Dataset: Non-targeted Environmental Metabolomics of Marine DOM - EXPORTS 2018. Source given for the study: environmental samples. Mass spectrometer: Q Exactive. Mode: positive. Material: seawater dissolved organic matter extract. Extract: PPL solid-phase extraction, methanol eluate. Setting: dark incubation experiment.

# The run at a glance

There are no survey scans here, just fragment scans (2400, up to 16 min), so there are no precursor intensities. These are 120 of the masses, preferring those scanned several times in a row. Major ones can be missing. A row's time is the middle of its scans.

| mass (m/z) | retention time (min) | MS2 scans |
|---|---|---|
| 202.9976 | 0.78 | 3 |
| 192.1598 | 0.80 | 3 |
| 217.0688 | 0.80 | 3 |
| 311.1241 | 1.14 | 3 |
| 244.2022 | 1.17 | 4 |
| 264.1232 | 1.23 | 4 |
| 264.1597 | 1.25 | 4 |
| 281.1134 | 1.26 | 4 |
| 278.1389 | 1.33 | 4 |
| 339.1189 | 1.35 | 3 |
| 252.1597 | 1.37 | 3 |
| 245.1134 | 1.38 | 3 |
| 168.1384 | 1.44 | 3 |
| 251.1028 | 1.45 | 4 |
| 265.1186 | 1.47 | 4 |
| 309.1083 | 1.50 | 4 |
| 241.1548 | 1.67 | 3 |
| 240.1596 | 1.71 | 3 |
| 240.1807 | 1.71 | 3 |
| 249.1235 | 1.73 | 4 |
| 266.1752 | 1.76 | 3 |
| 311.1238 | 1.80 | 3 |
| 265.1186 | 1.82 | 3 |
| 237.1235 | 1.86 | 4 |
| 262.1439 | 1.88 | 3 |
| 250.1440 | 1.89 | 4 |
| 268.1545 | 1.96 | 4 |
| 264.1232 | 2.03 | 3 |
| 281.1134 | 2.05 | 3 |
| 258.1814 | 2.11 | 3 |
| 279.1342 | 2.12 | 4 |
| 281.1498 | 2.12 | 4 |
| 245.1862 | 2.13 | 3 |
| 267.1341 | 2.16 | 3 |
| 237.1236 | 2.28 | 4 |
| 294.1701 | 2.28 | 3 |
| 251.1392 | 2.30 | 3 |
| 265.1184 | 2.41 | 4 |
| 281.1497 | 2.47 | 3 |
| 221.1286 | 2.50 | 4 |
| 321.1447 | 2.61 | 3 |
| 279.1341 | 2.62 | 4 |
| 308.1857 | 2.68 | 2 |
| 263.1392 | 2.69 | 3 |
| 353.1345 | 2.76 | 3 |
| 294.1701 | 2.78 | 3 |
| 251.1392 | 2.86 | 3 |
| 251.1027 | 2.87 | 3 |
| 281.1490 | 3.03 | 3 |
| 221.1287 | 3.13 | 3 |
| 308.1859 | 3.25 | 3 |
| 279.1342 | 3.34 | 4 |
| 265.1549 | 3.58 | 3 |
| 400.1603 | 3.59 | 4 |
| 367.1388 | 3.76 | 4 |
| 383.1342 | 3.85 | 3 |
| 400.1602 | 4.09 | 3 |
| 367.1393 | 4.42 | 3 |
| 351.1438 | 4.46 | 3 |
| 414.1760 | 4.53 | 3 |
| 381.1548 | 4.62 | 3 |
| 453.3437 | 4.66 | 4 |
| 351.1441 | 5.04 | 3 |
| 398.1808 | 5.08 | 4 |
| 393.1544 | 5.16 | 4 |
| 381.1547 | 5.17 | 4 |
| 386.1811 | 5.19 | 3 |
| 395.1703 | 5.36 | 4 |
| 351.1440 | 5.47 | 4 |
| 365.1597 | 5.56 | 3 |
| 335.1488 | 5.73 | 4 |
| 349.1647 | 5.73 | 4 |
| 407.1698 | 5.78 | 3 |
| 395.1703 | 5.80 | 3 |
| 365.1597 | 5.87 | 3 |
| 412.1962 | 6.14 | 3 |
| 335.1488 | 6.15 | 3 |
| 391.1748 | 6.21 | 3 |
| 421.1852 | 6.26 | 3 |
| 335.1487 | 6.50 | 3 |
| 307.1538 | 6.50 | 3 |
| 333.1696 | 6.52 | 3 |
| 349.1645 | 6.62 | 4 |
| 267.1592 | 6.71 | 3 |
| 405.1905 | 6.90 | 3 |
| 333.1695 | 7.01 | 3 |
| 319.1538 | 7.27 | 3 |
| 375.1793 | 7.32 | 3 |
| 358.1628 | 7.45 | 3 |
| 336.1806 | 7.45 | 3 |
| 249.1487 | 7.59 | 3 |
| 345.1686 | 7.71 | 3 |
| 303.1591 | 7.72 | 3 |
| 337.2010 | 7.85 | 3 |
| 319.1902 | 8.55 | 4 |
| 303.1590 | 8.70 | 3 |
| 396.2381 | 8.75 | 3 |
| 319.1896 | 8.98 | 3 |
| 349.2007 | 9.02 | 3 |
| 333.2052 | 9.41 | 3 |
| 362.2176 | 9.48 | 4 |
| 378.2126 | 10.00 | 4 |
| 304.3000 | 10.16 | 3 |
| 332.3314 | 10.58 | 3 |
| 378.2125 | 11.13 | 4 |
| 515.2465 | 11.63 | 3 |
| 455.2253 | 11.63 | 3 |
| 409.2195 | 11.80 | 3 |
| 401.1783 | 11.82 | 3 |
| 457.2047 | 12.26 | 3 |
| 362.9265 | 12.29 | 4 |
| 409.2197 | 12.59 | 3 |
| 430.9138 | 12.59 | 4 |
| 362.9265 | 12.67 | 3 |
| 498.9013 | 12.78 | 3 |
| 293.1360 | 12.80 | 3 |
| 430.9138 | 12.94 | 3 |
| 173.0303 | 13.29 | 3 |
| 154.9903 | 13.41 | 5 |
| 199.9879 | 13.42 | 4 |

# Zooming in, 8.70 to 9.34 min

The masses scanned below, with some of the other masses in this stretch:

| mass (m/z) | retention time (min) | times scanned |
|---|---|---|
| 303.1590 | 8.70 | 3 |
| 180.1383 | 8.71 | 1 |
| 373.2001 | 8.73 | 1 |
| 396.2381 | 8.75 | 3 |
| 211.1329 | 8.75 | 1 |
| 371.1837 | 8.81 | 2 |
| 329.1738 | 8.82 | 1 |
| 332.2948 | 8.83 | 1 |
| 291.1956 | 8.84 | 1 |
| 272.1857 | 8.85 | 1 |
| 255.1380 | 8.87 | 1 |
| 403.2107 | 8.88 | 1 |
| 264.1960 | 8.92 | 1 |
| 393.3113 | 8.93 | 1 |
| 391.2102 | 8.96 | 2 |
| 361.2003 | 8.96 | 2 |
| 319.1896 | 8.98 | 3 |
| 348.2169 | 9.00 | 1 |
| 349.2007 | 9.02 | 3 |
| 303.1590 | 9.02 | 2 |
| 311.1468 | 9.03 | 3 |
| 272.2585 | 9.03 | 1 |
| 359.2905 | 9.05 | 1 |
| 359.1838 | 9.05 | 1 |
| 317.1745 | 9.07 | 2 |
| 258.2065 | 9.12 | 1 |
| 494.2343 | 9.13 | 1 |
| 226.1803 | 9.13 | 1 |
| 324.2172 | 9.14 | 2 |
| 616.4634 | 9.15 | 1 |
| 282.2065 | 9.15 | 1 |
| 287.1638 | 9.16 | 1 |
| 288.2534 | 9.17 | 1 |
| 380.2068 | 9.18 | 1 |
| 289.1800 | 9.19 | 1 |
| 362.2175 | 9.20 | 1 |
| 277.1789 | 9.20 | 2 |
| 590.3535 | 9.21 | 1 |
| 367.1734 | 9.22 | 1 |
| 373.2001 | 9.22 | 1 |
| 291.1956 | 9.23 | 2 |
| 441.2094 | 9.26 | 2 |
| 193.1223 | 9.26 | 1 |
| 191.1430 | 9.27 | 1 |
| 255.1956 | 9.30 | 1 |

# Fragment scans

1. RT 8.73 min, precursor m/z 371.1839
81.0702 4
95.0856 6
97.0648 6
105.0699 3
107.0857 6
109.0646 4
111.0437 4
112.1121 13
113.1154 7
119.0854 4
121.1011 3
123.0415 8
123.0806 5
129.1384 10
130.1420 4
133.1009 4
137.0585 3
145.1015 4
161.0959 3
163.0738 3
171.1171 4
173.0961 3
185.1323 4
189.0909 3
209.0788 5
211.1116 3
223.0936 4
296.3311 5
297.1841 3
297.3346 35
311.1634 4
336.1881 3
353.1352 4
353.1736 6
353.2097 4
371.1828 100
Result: Ion formula probably C20H28NaO5+. This scan alone may not settle the call. Confidence 0.72.
Fragment ions: m/z 371.1828 precursor; m/z 353.1736 C20H26NaO4+ loss of H2O; m/z 311.1634 C20H23O3+; m/z 297.1841 C20H25O2+; m/z 223.0936 C10H16NaO4+ loss of C10H12O; m/z 211.1116 C15H15O+; m/z 209.0788 C9H14NaO4+ loss of C11H14O; m/z 189.0909 C12H13O2+ loss of C8H15NaO3; m/z 185.1323 C14H17+ loss of C6H11NaO5; m/z 173.0961 C12H13O+ loss of C8H15NaO4; m/z 171.1171 C13H15+; m/z 163.0738 C8H12NaO2+; m/z 161.0959 C11H13O+; m/z 145.1015 C11H13+; m/z 133.1009 C10H13+; m/z 123.0415 C5H8NaO2+; m/z 121.1011 C9H13+; m/z 119.0854 C9H11+; m/z 111.0437 C6H7O2+; m/z 109.0646 C7H9O+; m/z 107.0857 C8H11+; m/z 105.0699 C8H9+; m/z 97.0648 C6H9O+; m/z 95.0856 C7H11+; m/z 81.0702 C6H9+

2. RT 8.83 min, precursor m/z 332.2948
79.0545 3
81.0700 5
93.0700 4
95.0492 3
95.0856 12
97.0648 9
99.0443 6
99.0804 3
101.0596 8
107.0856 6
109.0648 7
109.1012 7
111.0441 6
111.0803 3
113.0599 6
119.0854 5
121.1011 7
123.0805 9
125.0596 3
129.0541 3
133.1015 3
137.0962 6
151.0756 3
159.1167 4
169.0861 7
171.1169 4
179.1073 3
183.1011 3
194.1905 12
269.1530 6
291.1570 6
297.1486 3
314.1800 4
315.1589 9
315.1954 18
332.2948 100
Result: Ion formula probably C22H38NO+. Confidence 0.57.
Fragment ions: m/z 332.2948 precursor; m/z 194.1905 C13H24N+ loss of C9H14O; m/z 171.1169 C13H15+; m/z 159.1167 C12H15+ loss of C10H23NO; m/z 137.0962 C9H13O+ loss of C13H25N; m/z 133.1015 C10H13+ loss of C12H25NO; m/z 121.1011 C9H13+; m/z 119.0854 C9H11+; m/z 111.0803 C7H11O+; m/z 109.1012 C8H13+; m/z 109.0648 C7H9O+; m/z 107.0856 C8H11+; m/z 99.0804 C6H11O+; m/z 97.0648 C6H9O+; m/z 95.0856 C7H11+; m/z 95.0492 C6H7O+; m/z 93.0700 C7H9+; m/z 81.0700 C6H9+; m/z 79.0545 C6H7+
Structure candidates for C22H37NO [M+H]+, most likely first: CC(N)C1C(C)CC2C3CC=C4CC(O)CCC4(C)C3CCC21C, p=0.09; CC(CN)C1CCC2C3CC=C4CC(O)CCC4(C)C3CCC12C, p=0.04; other, p=0.87

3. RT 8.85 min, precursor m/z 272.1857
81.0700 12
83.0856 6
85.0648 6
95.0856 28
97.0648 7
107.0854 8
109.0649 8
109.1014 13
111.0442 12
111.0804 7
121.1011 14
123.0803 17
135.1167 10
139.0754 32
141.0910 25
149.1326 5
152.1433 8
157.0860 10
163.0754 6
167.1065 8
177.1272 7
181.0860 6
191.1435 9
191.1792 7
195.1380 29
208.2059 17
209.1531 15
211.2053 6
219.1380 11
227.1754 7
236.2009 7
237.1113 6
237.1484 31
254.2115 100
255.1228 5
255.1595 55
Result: Ion C14H26NO4+, likely [M+NH4]+ of C14H22O4; structure open. Confidence 0.81.
Fragment ions: m/z 255.1595 C14H23O4+ loss of NH3; m/z 237.1484 C14H21O3+ loss of H2O + NH3; m/z 219.1380 C14H19O2+ loss of 2 H2O + NH3; m/z 209.1531 C13H21O2+ loss of CH5NO2; m/z 195.1380 C12H19O2+ loss of C2H7NO2; m/z 191.1435 C13H19O+; m/z 177.1272 C12H17O+; m/z 167.1065 C10H15O2+ loss of C4H11NO2; m/z 157.0860 C8H13O3+ loss of C6H13NO; m/z 152.1433 C10H18N+ loss of C4H8O4; m/z 149.1326 C11H17+ loss of C3H9NO4; m/z 141.0910 C8H13O2+ loss of C6H13NO2; m/z 139.0754 C8H11O2+ loss of C6H15NO2; m/z 135.1167 C10H15+ loss of C4H11NO4; m/z 121.1011 C9H13+ loss of C5H13NO4; m/z 111.0804 C7H11O+ loss of C7H15NO3; m/z 111.0442 C6H7O2+ loss of C8H19NO2; m/z 109.1014 C8H13+ loss of C6H13NO4; m/z 109.0649 C7H9O+ loss of C7H17NO3; m/z 107.0854 C8H11+ loss of C6H15NO4; m/z 97.0648 C6H9O+ loss of C8H17NO3; m/z 95.0856 C7H11+ loss of C7H15NO4; m/z 85.0648 C5H9O+ loss of C9H17NO3; m/z 83.0856 C6H11+ loss of C8H15NO4; m/z 81.0700 C6H9+ loss of C8H17NO4

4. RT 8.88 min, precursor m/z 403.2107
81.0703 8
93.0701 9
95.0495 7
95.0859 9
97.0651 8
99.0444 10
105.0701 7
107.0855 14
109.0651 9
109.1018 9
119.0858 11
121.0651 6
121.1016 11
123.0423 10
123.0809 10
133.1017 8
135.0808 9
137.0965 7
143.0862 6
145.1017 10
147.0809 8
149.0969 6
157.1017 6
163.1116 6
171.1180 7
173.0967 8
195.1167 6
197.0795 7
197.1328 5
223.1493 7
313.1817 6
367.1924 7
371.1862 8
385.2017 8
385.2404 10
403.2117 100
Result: The ion is C23H31O6+. Confidence 1.00.
Fragment ions: m/z 403.2117 precursor; m/z 385.2017 C23H29O5+ loss of H2O; m/z 371.1862 C22H27O5+ loss of CH4O; m/z 197.1328 C15H17+; m/z 195.1167 C15H15+; m/z 173.0967 C12H13O+; m/z 163.1116 C11H15O+; m/z 157.1017 C12H13+; m/z 149.0969 C10H13O+; m/z 147.0809 C10H11O+; m/z 145.1017 C11H13+; m/z 143.0862 C11H11+; m/z 137.0965 C9H13O+; m/z 135.0808 C9H11O+; m/z 133.1017 C10H13+; m/z 121.1016 C9H13+; m/z 121.0651 C8H9O+; m/z 119.0858 C9H11+; m/z 109.1018 C8H13+; m/z 109.0651 C7H9O+; m/z 107.0855 C8H11+; m/z 105.0701 C8H9+; m/z 99.0444 C5H7O2+; m/z 97.0651 C6H9O+; m/z 95.0859 C7H11+; m/z 95.0495 C6H7O+; m/z 93.0701 C7H9+; m/z 81.0703 C6H9+

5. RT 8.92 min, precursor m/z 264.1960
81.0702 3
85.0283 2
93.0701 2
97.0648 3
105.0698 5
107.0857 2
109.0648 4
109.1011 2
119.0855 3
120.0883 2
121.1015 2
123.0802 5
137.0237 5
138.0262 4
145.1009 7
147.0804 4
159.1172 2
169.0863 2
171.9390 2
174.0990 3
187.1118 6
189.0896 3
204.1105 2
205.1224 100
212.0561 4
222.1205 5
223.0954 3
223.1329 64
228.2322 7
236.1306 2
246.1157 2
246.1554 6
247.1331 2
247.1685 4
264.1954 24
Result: The ion is C16H26NO2+. Confidence 0.96.
Fragment ions: m/z 264.1954 precursor; m/z 247.1685 C16H23O2+ loss of NH3; m/z 205.1224 C13H17O2+ loss of C3H9N; m/z 187.1118 C13H15O+; m/z 147.0804 C10H11O+ loss of C6H15NO; m/z 145.1009 C11H13+ loss of C5H13NO2; m/z 105.0698 C8H9+ loss of C8H17NO2

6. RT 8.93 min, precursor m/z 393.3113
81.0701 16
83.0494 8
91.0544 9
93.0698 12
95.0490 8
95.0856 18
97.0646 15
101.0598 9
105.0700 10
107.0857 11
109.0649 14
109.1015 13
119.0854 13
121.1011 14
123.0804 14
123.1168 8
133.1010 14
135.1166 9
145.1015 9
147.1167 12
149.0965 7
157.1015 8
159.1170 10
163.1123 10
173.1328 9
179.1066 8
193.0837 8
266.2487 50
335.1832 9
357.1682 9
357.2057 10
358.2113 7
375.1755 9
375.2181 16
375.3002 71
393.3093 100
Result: The ion is C23H41N2O3+. This scan alone may not settle the call. Confidence 0.95.
Fragment ions: m/z 393.3093 precursor; m/z 375.3002 C23H39N2O2+ loss of H2O; m/z 266.2487 C17H32NO+ loss of C6H9NO2; m/z 179.1066 C11H15O2+; m/z 173.1328 C13H17+; m/z 163.1123 C11H15O+; m/z 159.1170 C12H15+; m/z 157.1015 C12H13+; m/z 149.0965 C10H13O+; m/z 147.1167 C11H15+; m/z 145.1015 C11H13+; m/z 135.1166 C10H15+; m/z 133.1010 C10H13+; m/z 123.1168 C9H15+; m/z 121.1011 C9H13+; m/z 119.0854 C9H11+; m/z 109.1015 C8H13+; m/z 109.0649 C7H9O+; m/z 107.0857 C8H11+; m/z 105.0700 C8H9+; m/z 101.0598 C5H9O2+; m/z 97.0646 C6H9O+; m/z 95.0856 C7H11+; m/z 95.0490 C6H7O+; m/z 93.0698 C7H9+; m/z 91.0544 C7H7+; m/z 83.0494 C5H7O+; m/z 81.0701 C6H9+

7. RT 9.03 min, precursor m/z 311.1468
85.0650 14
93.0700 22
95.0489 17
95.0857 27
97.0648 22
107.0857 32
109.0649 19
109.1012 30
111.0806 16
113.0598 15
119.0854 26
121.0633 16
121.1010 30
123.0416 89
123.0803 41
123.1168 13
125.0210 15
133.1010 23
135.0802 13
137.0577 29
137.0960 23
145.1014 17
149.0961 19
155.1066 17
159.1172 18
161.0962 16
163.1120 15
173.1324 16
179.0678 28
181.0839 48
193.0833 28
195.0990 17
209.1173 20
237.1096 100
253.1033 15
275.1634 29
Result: Ion formula probably C14H24NaO6+. Confidence 0.77.
Fragment ions: m/z 237.1096 C11H18NaO4+ loss of C3H6O2; m/z 209.1173 C12H17O3+; m/z 195.0990 C9H16NaO3+ loss of C5H8O3; m/z 193.0833 C9H14NaO3+ loss of C5H10O3; m/z 181.0839 C8H14NaO3+ loss of C6H10O3; m/z 179.0678 C8H12NaO3+ loss of C6H12O3; m/z 173.1324 C13H17+; m/z 163.1120 C11H15O+; m/z 161.0962 C11H13O+; m/z 159.1172 C12H15+; m/z 155.1066 C9H15O2+ loss of C5H9NaO4; m/z 149.0961 C10H13O+; m/z 145.1014 C11H13+; m/z 137.0960 C9H13O+ loss of C5H11NaO5; m/z 137.0577 C6H10NaO2+ loss of C8H14O4; m/z 135.0802 C9H11O+; m/z 133.1010 C10H13+; m/z 125.0210 C4H6NaO3+ loss of C10H18O3; m/z 123.1168 C9H15+ loss of C5H9NaO6; m/z 123.0416 C5H8NaO2+ loss of C9H16O4; m/z 121.1010 C9H13+ loss of C5H11NaO6; m/z 121.0633 C6H10NaO+ loss of C8H14O5; m/z 119.0854 C9H11+; m/z 113.0598 C6H9O2+ loss of C8H15NaO4; m/z 111.0806 C7H11O+; m/z 109.1012 C8H13+; m/z 109.0649 C7H9O+; m/z 107.0857 C8H11+; m/z 97.0648 C6H9O+; m/z 95.0857 C7H11+; m/z 95.0489 C6H7O+; m/z 93.0700 C7H9+; m/z 85.0650 C5H9O+

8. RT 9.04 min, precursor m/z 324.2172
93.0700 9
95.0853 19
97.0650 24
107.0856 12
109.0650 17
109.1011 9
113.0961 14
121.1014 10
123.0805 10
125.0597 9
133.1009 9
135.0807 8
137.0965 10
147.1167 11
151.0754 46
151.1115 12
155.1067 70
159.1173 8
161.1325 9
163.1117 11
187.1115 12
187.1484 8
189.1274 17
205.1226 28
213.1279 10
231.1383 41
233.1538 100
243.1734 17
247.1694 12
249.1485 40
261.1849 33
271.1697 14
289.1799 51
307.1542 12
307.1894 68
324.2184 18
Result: Ion C18H30NO4+, likely [M+NH4]+ of C18H26O4; structure open. Confidence 0.97.
Fragment ions: m/z 324.2184 precursor; m/z 289.1799 C18H25O3+ loss of H2O + NH3; m/z 271.1697 C18H23O2+ loss of 2 H2O + NH3; m/z 261.1849 C17H25O2+ loss of CH5NO2; m/z 249.1485 C15H21O3+ loss of C3H9NO; m/z 247.1694 C16H23O2+ loss of C2H7NO2; m/z 233.1538 C15H21O2+ loss of C3H9NO2; m/z 231.1383 C15H19O2+; m/z 213.1279 C15H17O+; m/z 205.1226 C13H17O2+ loss of C5H13NO2; m/z 189.1274 C13H17O+ loss of C5H13NO3; m/z 187.1484 C14H19+ loss of C4H11NO4; m/z 163.1117 C11H15O+ loss of C7H15NO3; m/z 161.1325 C12H17+ loss of C6H13NO4; m/z 159.1173 C12H15+ loss of C6H15NO4; m/z 155.1067 C9H15O2+ loss of C9H15NO2; m/z 151.1115 C10H15O+ loss of C8H15NO3; m/z 151.0754 C9H11O2+ loss of C9H19NO2; m/z 147.1167 C11H15+ loss of C7H15NO4; m/z 137.0965 C9H13O+ loss of C9H17NO3; m/z 135.0807 C9H11O+ loss of C9H19NO3; m/z 133.1009 C10H13+ loss of C8H17NO4; m/z 125.0597 C7H9O2+ loss of C11H21NO2; m/z 121.1014 C9H13+; m/z 113.0961 C7H13O+; m/z 109.1011 C8H13+; m/z 109.0650 C7H9O+; m/z 107.0856 C8H11+; m/z 97.0650 C6H9O+; m/z 95.0853 C7H11+; m/z 93.0700 C7H9+

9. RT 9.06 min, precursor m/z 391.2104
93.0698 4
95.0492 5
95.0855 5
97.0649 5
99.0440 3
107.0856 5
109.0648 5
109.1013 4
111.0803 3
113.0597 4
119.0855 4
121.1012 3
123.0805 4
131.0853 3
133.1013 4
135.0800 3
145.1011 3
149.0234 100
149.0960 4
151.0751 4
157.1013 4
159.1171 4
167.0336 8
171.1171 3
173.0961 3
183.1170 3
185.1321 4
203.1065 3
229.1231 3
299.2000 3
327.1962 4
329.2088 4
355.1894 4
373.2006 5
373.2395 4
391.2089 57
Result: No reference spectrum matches. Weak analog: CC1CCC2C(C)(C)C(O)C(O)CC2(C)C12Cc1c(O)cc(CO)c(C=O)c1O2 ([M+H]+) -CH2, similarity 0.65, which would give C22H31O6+. Tentative formulas, best first: C22H31O6+ 0.83. Assuming C22H31O6+: fragment formulas: 373.2006 C22H29O5+, 167.0336 C8H7O4+, 151.0751 C9H11O2+, 149.0234 C8H5O3+, 119.0855 C9H11+, 109.1013 C8H13+, 109.0648 C7H9O+, 107.0856 C8H11+, 97.0649 C6H9O+, 95.0855 C7H11+, 95.0492 C6H7O+.

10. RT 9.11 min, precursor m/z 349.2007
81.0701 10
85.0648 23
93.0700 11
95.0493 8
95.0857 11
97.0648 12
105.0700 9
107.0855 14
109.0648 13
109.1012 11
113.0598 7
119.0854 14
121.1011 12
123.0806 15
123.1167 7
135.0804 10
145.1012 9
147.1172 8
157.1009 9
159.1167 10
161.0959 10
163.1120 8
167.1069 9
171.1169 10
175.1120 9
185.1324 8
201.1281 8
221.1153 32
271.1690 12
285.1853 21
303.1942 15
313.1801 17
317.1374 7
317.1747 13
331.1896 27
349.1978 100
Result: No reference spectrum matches. No formula scored well. Precursor loses H2O to 331.1896, 2 H2O to 313.1801, CH2O2 to 303.1942, CH2O2 + H2O to 285.1853. Small ions: 171.1169 C13H15+, 167.1069 C10H15O2+, 163.1120 C11H15O+, 159.1167 C12H15+, 157.1009 C12H13+, 147.1172 C11H15+, 145.1012 C11H13+, 135.0804 C9H11O+, 123.1167 C9H15+, 121.1011 C9H13+, 119.0854 C9H11+, 113.0598 C6H9O2+, 109.1012 C8H13+, 109.0648 C7H9O+, 107.0855 C8H11+, 105.0700 C8H9+, 97.0648 C6H9O+, 95.0857 C7H11+, 95.0493 C6H7O+, 93.0700 C7H9+, 85.0648 C5H9O+, 81.0701 C6H9+.

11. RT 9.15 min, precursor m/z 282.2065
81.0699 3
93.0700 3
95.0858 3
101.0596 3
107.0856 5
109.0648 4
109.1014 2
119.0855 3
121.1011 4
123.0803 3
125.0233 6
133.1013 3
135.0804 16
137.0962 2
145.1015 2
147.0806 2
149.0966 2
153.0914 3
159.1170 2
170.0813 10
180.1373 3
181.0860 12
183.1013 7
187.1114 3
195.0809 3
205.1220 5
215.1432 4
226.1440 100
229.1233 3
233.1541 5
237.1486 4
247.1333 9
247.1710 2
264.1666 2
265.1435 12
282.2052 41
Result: The ion is C16H28NO3+. Confidence 0.98.
Fragment ions: m/z 282.2052 precursor; m/z 233.1541 C15H21O2+; m/z 226.1440 C12H20NO3+ loss of C4H8; m/z 205.1220 C13H17O2+; m/z 183.1013 C10H15O3+ loss of C6H13N; m/z 181.0860 C10H13O3+ loss of C6H15N; m/z 170.0813 C8H12NO3+ loss of C8H16; m/z 135.0804 C9H11O+ loss of C7H17NO2; m/z 125.0233 C6H5O3+ loss of C10H23N; m/z 121.1011 C9H13+ loss of C7H15NO3; m/z 109.0648 C7H9O+ loss of C9H19NO2; m/z 107.0856 C8H11+ loss of C8H17NO3

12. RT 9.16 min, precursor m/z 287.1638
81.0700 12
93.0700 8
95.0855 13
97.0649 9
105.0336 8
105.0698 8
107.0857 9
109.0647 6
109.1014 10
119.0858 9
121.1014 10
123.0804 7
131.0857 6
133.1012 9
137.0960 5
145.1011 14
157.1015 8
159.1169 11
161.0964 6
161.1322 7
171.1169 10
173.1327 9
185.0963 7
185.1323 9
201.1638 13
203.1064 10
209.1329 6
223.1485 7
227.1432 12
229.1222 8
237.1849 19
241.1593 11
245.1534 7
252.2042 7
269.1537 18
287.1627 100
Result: The ion is C18H23O3+. Confidence 0.99.
Fragment ions: m/z 287.1627 precursor; m/z 269.1537 C18H21O2+ loss of H2O; m/z 245.1534 C16H21O2+ loss of C2H2O; m/z 241.1593 C17H21O+ loss of CH2O2; m/z 229.1222 C15H17O2+ loss of C3H6O; m/z 227.1432 C16H19O+ loss of C2H4O2; m/z 223.1485 C17H19+ loss of CH2O2 + H2O; m/z 209.1329 C16H17+ loss of C2H6O3; m/z 203.1064 C13H15O2+ loss of C5H8O; m/z 201.1638 C15H21+ loss of C3H2O3; m/z 185.1323 C14H17+ loss of C4H6O3; m/z 185.0963 C13H13O+ loss of C5H10O2; m/z 173.1327 C13H17+ loss of C5H6O3; m/z 171.1169 C13H15+ loss of C5H8O3; m/z 161.1322 C12H17+ loss of C6H6O3; m/z 161.0964 C11H13O+ loss of C7H10O2; m/z 159.1169 C12H15+ loss of C6H8O3; m/z 157.1015 C12H13+ loss of C6H10O3; m/z 145.1011 C11H13+ loss of C7H10O3; m/z 137.0960 C9H13O+ loss of C9H10O2; m/z 133.1012 C10H13+ loss of C8H10O3; m/z 131.0857 C10H11+ loss of C8H12O3; m/z 121.1014 C9H13+ loss of C9H10O3; m/z 119.0858 C9H11+ loss of C9H12O3; m/z 109.1014 C8H13+ loss of C10H10O3; m/z 109.0647 C7H9O+ loss of C11H14O2; m/z 107.0857 C8H11+ loss of C10H12O3; m/z 105.0698 C8H9+ loss of C10H14O3; m/z 105.0336 C7H5O+ loss of C11H18O2; m/z 97.0649 C6H9O+ loss of C12H14O2; m/z 95.0855 C7H11+ loss of C11H12O3; m/z 93.0700 C7H9+ loss of C11H14O3; m/z 81.0700 C6H9+

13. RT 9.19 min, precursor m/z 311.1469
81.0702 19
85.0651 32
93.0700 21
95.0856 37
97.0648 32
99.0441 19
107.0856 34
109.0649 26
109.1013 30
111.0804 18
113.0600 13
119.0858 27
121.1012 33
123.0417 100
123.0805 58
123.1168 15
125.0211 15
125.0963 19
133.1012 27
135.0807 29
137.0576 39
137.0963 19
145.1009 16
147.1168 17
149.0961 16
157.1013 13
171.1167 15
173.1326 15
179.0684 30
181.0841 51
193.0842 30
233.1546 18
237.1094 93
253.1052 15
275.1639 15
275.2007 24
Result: Ion formula probably C14H24NaO6+. Confidence 0.77.
Fragment ions: m/z 253.1052 C11H18NaO5+ loss of C3H6O; m/z 237.1094 C11H18NaO4+ loss of C3H6O2; m/z 193.0842 C9H14NaO3+ loss of C5H10O3; m/z 181.0841 C8H14NaO3+ loss of C6H10O3; m/z 179.0684 C8H12NaO3+ loss of C6H12O3; m/z 173.1326 C13H17+; m/z 171.1167 C13H15+; m/z 157.1013 C12H13+; m/z 149.0961 C10H13O+; m/z 147.1168 C11H15+; m/z 145.1009 C11H13+; m/z 137.0963 C9H13O+ loss of C5H11NaO5; m/z 137.0576 C6H10NaO2+ loss of C8H14O4; m/z 135.0807 C9H11O+; m/z 133.1012 C10H13+; m/z 125.0963 C8H13O+ loss of C6H11NaO5; m/z 125.0211 C4H6NaO3+ loss of C10H18O3; m/z 123.1168 C9H15+ loss of C5H9NaO6; m/z 123.0417 C5H8NaO2+ loss of C9H16O4; m/z 121.1012 C9H13+ loss of C5H11NaO6; m/z 119.0858 C9H11+; m/z 113.0600 C6H9O2+ loss of C8H15NaO4; m/z 111.0804 C7H11O+; m/z 109.1013 C8H13+; m/z 109.0649 C7H9O+; m/z 107.0856 C8H11+; m/z 99.0441 C5H7O2+; m/z 97.0648 C6H9O+; m/z 95.0856 C7H11+; m/z 93.0700 C7H9+; m/z 85.0651 C5H9O+; m/z 81.0702 C6H9+

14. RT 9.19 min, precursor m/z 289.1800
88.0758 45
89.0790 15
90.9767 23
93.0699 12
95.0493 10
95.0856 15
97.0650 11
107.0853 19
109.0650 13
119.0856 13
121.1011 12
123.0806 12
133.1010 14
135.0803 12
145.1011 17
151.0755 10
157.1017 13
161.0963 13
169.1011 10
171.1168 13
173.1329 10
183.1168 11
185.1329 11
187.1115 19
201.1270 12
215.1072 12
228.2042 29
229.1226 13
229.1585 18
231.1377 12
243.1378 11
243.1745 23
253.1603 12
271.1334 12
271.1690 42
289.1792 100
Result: The ion is C18H25O3+. Confidence 0.93.
Fragment ions: m/z 289.1792 precursor; m/z 271.1690 C18H23O2+ loss of H2O; m/z 243.1745 C17H23O+ loss of CH2O2; m/z 243.1378 C16H19O2+ loss of C2H6O; m/z 231.1377 C15H19O2+ loss of C3H6O; m/z 229.1585 C16H21O+ loss of C2H4O2; m/z 229.1226 C15H17O2+ loss of C3H8O; m/z 215.1072 C14H15O2+ loss of C4H10O; m/z 201.1270 C14H17O+ loss of C4H8O2; m/z 187.1115 C13H15O+ loss of C5H10O2; m/z 185.1329 C14H17+ loss of C4H8O3; m/z 183.1168 C14H15+ loss of C4H10O3; m/z 173.1329 C13H17+ loss of C5H8O3; m/z 171.1168 C13H15+ loss of C5H10O3; m/z 169.1011 C13H13+ loss of C5H12O3; m/z 161.0963 C11H13O+ loss of C7H12O2; m/z 157.1017 C12H13+ loss of C6H12O3; m/z 151.0755 C9H11O2+ loss of C9H14O; m/z 145.1011 C11H13+ loss of C7H12O3; m/z 135.0803 C9H11O+ loss of C9H14O2; m/z 133.1010 C10H13+ loss of C8H12O3; m/z 121.1011 C9H13+ loss of C9H12O3; m/z 119.0856 C9H11+ loss of C9H14O3; m/z 109.0650 C7H9O+ loss of C11H16O2; m/z 107.0853 C8H11+ loss of C10H14O3; m/z 97.0650 C6H9O+ loss of C12H16O2; m/z 95.0856 C7H11+ loss of C11H14O3; m/z 95.0493 C6H7O+ loss of C12H18O2; m/z 93.0699 C7H9+ loss of C11H16O3
Structure candidates for C18H24O3 [M+H]+, most likely first: CC12CCC3C(CCC45CC(=O)CCC34O5)C1CCC2=O, p=0.15; CC12CCC3C(CCC4=CC(=O)CC43C)C1CCC(=O)O2, p=0.09; other, p=0.76

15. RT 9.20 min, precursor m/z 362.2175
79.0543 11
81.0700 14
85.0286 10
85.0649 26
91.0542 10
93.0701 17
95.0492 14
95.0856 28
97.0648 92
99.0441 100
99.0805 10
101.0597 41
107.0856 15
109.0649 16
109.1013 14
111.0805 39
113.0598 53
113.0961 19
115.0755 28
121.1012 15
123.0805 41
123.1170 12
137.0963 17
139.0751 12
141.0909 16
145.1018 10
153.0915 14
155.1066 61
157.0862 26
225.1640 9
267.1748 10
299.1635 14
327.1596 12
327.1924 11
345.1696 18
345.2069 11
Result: Ion formula probably C17H32NO7+. Confidence 0.81.
Fragment ions: m/z 157.0862 C8H13O3+; m/z 155.1066 C9H15O2+; m/z 153.0915 C9H13O2+; m/z 145.1018 C11H13+; m/z 141.0909 C8H13O2+; m/z 139.0751 C8H11O2+; m/z 137.0963 C9H13O+; m/z 123.1170 C9H15+; m/z 121.1012 C9H13+; m/z 115.0755 C6H11O2+; m/z 113.0961 C7H13O+; m/z 113.0598 C6H9O2+; m/z 111.0805 C7H11O+; m/z 109.1013 C8H13+; m/z 109.0649 C7H9O+; m/z 107.0856 C8H11+; m/z 101.0597 C5H9O2+; m/z 99.0805 C6H11O+; m/z 99.0441 C5H7O2+; m/z 97.0648 C6H9O+; m/z 95.0856 C7H11+; m/z 95.0492 C6H7O+; m/z 93.0701 C7H9+; m/z 91.0542 C7H7+; m/z 85.0649 C5H9O+; m/z 85.0286 C4H5O2+; m/z 81.0700 C6H9+; m/z 79.0543 C6H7+
Structure candidates for C17H28O7 [M+NH4]+, most likely first: Monic acid A, CC(=CC(=O)O)CC1OCC(CC2OC2C(C)C(C)O)C(O)C1O, p=0.29; CC(=CC(=O)O)C(O)C1OCC(CC=CC(C)C(C)O)C(O)C1O, p=0.04; other, p=0.67

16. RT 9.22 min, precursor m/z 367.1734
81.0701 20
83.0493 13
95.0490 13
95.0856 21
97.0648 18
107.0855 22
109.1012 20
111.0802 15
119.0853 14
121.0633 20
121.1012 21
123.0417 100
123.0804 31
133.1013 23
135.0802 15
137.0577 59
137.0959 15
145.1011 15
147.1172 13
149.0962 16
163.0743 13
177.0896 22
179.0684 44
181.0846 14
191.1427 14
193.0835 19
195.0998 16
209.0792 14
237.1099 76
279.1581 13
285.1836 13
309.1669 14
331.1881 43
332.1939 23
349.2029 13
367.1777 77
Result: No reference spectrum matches. No formula scored well. Small ions: 149.0962 C10H13O+, 147.1172 C11H15+, 145.1011 C11H13+, 137.0959 C9H13O+, 135.0802 C9H11O+, 133.1013 C10H13+, 121.1012 C9H13+, 119.0853 C9H11+, 111.0802 C7H11O+, 109.1012 C8H13+, 107.0855 C8H11+, 97.0648 C6H9O+, 95.0856 C7H11+, 95.0490 C6H7O+, 83.0493 C5H7O+, 81.0701 C6H9+.

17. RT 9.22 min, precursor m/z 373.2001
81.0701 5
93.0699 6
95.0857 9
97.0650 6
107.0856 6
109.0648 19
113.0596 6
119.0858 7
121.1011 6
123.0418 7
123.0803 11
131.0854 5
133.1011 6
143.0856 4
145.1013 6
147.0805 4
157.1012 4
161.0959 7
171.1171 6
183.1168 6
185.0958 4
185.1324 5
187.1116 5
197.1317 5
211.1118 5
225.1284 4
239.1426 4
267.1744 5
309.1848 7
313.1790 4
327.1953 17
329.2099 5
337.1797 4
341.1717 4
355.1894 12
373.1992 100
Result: Ion C22H29O5+, likely [M+H]+ of C22H28O5; structure open. Confidence 0.86.
Fragment ions: m/z 373.1992 precursor; m/z 337.1797 C22H25O3+ loss of 2 H2O; m/z 327.1953 C21H27O3+ loss of CH2O2; m/z 313.1790 C20H25O3+ loss of C2H4O2; m/z 309.1848 C21H25O2+ loss of CH2O2 + H2O; m/z 267.1744 C19H23O+ loss of C3H6O4; m/z 239.1426 C17H19O+ loss of C5H10O4; m/z 225.1284 C16H17O+ loss of C6H12O4; m/z 211.1118 C15H15O+ loss of C7H14O4; m/z 197.1317 C15H17+ loss of C7H12O5; m/z 187.1116 C13H15O+ loss of C9H14O4; m/z 185.1324 C14H17+ loss of C8H12O5; m/z 185.0958 C13H13O+ loss of C9H16O4; m/z 183.1168 C14H15+ loss of C8H14O5; m/z 171.1171 C13H15+; m/z 161.0959 C11H13O+; m/z 157.1012 C12H13+; m/z 147.0805 C10H11O+; m/z 145.1013 C11H13+; m/z 143.0856 C11H11+; m/z 133.1011 C10H13+; m/z 131.0854 C10H11+; m/z 121.1011 C9H13+; m/z 119.0858 C9H11+; m/z 113.0596 C6H9O2+; m/z 109.0648 C7H9O+; m/z 107.0856 C8H11+; m/z 97.0650 C6H9O+; m/z 95.0857 C7H11+; m/z 93.0699 C7H9+; m/z 81.0701 C6H9+

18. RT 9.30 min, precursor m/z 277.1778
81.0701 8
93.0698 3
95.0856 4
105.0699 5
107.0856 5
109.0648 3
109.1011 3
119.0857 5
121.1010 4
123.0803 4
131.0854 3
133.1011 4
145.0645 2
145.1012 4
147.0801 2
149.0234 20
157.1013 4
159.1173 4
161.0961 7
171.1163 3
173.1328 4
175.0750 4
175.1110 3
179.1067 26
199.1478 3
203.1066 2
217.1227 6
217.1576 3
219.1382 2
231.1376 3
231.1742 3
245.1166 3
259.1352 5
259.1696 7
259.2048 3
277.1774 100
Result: The ion is C15H26NaO3+. Another ion of the same compound would help confirm this. Confidence 0.98.
Fragment ions: m/z 277.1774 precursor; m/z 199.1478 C15H19+; m/z 179.1067 C11H15O2+; m/z 175.1110 C12H15O+; m/z 173.1328 C13H17+; m/z 171.1163 C13H15+; m/z 159.1173 C12H15+; m/z 157.1013 C12H13+; m/z 147.0801 C10H11O+; m/z 145.1012 C11H13+; m/z 133.1011 C10H13+; m/z 131.0854 C10H11+; m/z 121.1010 C9H13+ loss of C6H13NaO3; m/z 119.0857 C9H11+; m/z 109.1011 C8H13+ loss of C7H13NaO3; m/z 109.0648 C7H9O+ loss of C8H17NaO2; m/z 107.0856 C8H11+ loss of C7H15NaO3; m/z 105.0699 C8H9+; m/z 95.0856 C7H11+ loss of C8H15NaO3; m/z 93.0698 C7H9+ loss of C8H17NaO3; m/z 81.0701 C6H9+ loss of C9H17NaO3

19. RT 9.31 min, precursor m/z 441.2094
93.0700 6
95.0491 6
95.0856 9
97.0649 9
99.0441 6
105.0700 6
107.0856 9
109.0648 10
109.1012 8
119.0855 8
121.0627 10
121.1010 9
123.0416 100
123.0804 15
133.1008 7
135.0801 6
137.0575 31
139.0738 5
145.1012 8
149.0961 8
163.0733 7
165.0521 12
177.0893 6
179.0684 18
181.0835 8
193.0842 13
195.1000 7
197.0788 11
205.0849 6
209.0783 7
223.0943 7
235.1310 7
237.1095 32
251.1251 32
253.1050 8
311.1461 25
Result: Ion C20H34NaO9+, likely [M+Na]+ of C20H34O9; structure open. Confidence 0.79.
Fragment ions: m/z 311.1461 C14H24NaO6+ loss of C6H10O3; m/z 253.1050 C11H18NaO5+ loss of C9H16O4; m/z 251.1251 C12H20NaO4+ loss of C8H14O5; m/z 237.1095 C11H18NaO4+; m/z 235.1310 C12H20NaO3+; m/z 223.0943 C10H16NaO4+; m/z 209.0783 C9H14NaO4+; m/z 197.0788 C8H14NaO4+; m/z 195.1000 C9H16NaO3+; m/z 193.0842 C9H14NaO3+; m/z 181.0835 C8H14NaO3+; m/z 179.0684 C8H12NaO3+; m/z 177.0893 C9H14NaO2+; m/z 165.0521 C7H10NaO3+; m/z 163.0733 C8H12NaO2+; m/z 149.0961 C10H13O+; m/z 145.1012 C11H13+; m/z 139.0738 C6H12NaO2+; m/z 137.0575 C6H10NaO2+; m/z 135.0801 C9H11O+; m/z 133.1008 C10H13+; m/z 123.0416 C5H8NaO2+; m/z 121.1010 C9H13+; m/z 121.0627 C6H10NaO+; m/z 119.0855 C9H11+; m/z 109.1012 C8H13+; m/z 109.0648 C7H9O+; m/z 107.0856 C8H11+; m/z 105.0700 C8H9+; m/z 99.0441 C5H7O2+; m/z 97.0649 C6H9O+; m/z 95.0856 C7H11+; m/z 95.0491 C6H7O+; m/z 93.0700 C7H9+

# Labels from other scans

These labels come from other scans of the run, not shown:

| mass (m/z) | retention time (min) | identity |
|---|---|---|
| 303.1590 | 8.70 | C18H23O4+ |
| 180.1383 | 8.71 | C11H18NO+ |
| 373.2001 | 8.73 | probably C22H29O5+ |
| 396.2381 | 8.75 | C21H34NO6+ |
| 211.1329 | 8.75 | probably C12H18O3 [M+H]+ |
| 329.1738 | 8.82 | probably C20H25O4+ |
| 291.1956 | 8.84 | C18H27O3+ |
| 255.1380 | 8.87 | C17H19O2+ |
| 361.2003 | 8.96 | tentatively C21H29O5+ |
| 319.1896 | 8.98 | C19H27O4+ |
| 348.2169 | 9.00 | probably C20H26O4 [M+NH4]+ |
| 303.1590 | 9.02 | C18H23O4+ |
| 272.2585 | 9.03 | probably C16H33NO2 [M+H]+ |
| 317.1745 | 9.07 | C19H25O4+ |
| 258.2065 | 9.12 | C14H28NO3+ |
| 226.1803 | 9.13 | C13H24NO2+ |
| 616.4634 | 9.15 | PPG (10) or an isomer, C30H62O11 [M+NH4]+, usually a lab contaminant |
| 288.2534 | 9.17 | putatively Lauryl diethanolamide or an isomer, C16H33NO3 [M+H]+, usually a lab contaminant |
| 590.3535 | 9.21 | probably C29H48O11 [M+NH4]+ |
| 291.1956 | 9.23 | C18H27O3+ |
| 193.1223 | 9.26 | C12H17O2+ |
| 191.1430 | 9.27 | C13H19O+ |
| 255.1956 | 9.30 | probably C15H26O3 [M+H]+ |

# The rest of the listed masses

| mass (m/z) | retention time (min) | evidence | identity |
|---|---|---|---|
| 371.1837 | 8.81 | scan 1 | tentatively C20H28NaO5+ |
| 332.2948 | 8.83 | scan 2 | tentatively C22H38NO+ |
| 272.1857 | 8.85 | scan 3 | probably C14H22O4 [M+NH4]+ |
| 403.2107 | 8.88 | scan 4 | C23H31O6+ |
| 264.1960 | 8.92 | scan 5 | C16H26NO2+ |
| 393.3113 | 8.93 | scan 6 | probably C23H41N2O3+ |
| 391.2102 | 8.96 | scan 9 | unassigned |
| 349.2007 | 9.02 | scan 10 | unassigned |
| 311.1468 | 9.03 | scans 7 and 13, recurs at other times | tentatively C14H24NaO6+ (perhaps background, or a peak's tail) |
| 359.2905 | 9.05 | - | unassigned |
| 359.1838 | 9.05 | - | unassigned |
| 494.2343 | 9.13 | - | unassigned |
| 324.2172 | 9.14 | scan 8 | probably C18H26O4 [M+NH4]+ |
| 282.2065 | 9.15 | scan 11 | C16H28NO3+ |
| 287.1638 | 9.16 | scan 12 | C18H23O3+ |
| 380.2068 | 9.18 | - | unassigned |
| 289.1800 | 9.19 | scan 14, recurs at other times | C18H25O3+ (perhaps background, or a peak's tail) |
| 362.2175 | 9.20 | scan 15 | tentatively C17H32NO7+ |
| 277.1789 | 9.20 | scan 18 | probably C15H26NaO3+ |
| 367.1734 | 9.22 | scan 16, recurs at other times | unassigned (perhaps background, or a peak's tail) |
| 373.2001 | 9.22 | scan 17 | probably C22H28O5 [M+H]+ |
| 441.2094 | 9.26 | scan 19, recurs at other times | probably C20H34O9 [M+Na]+ (perhaps background, or a peak's tail) |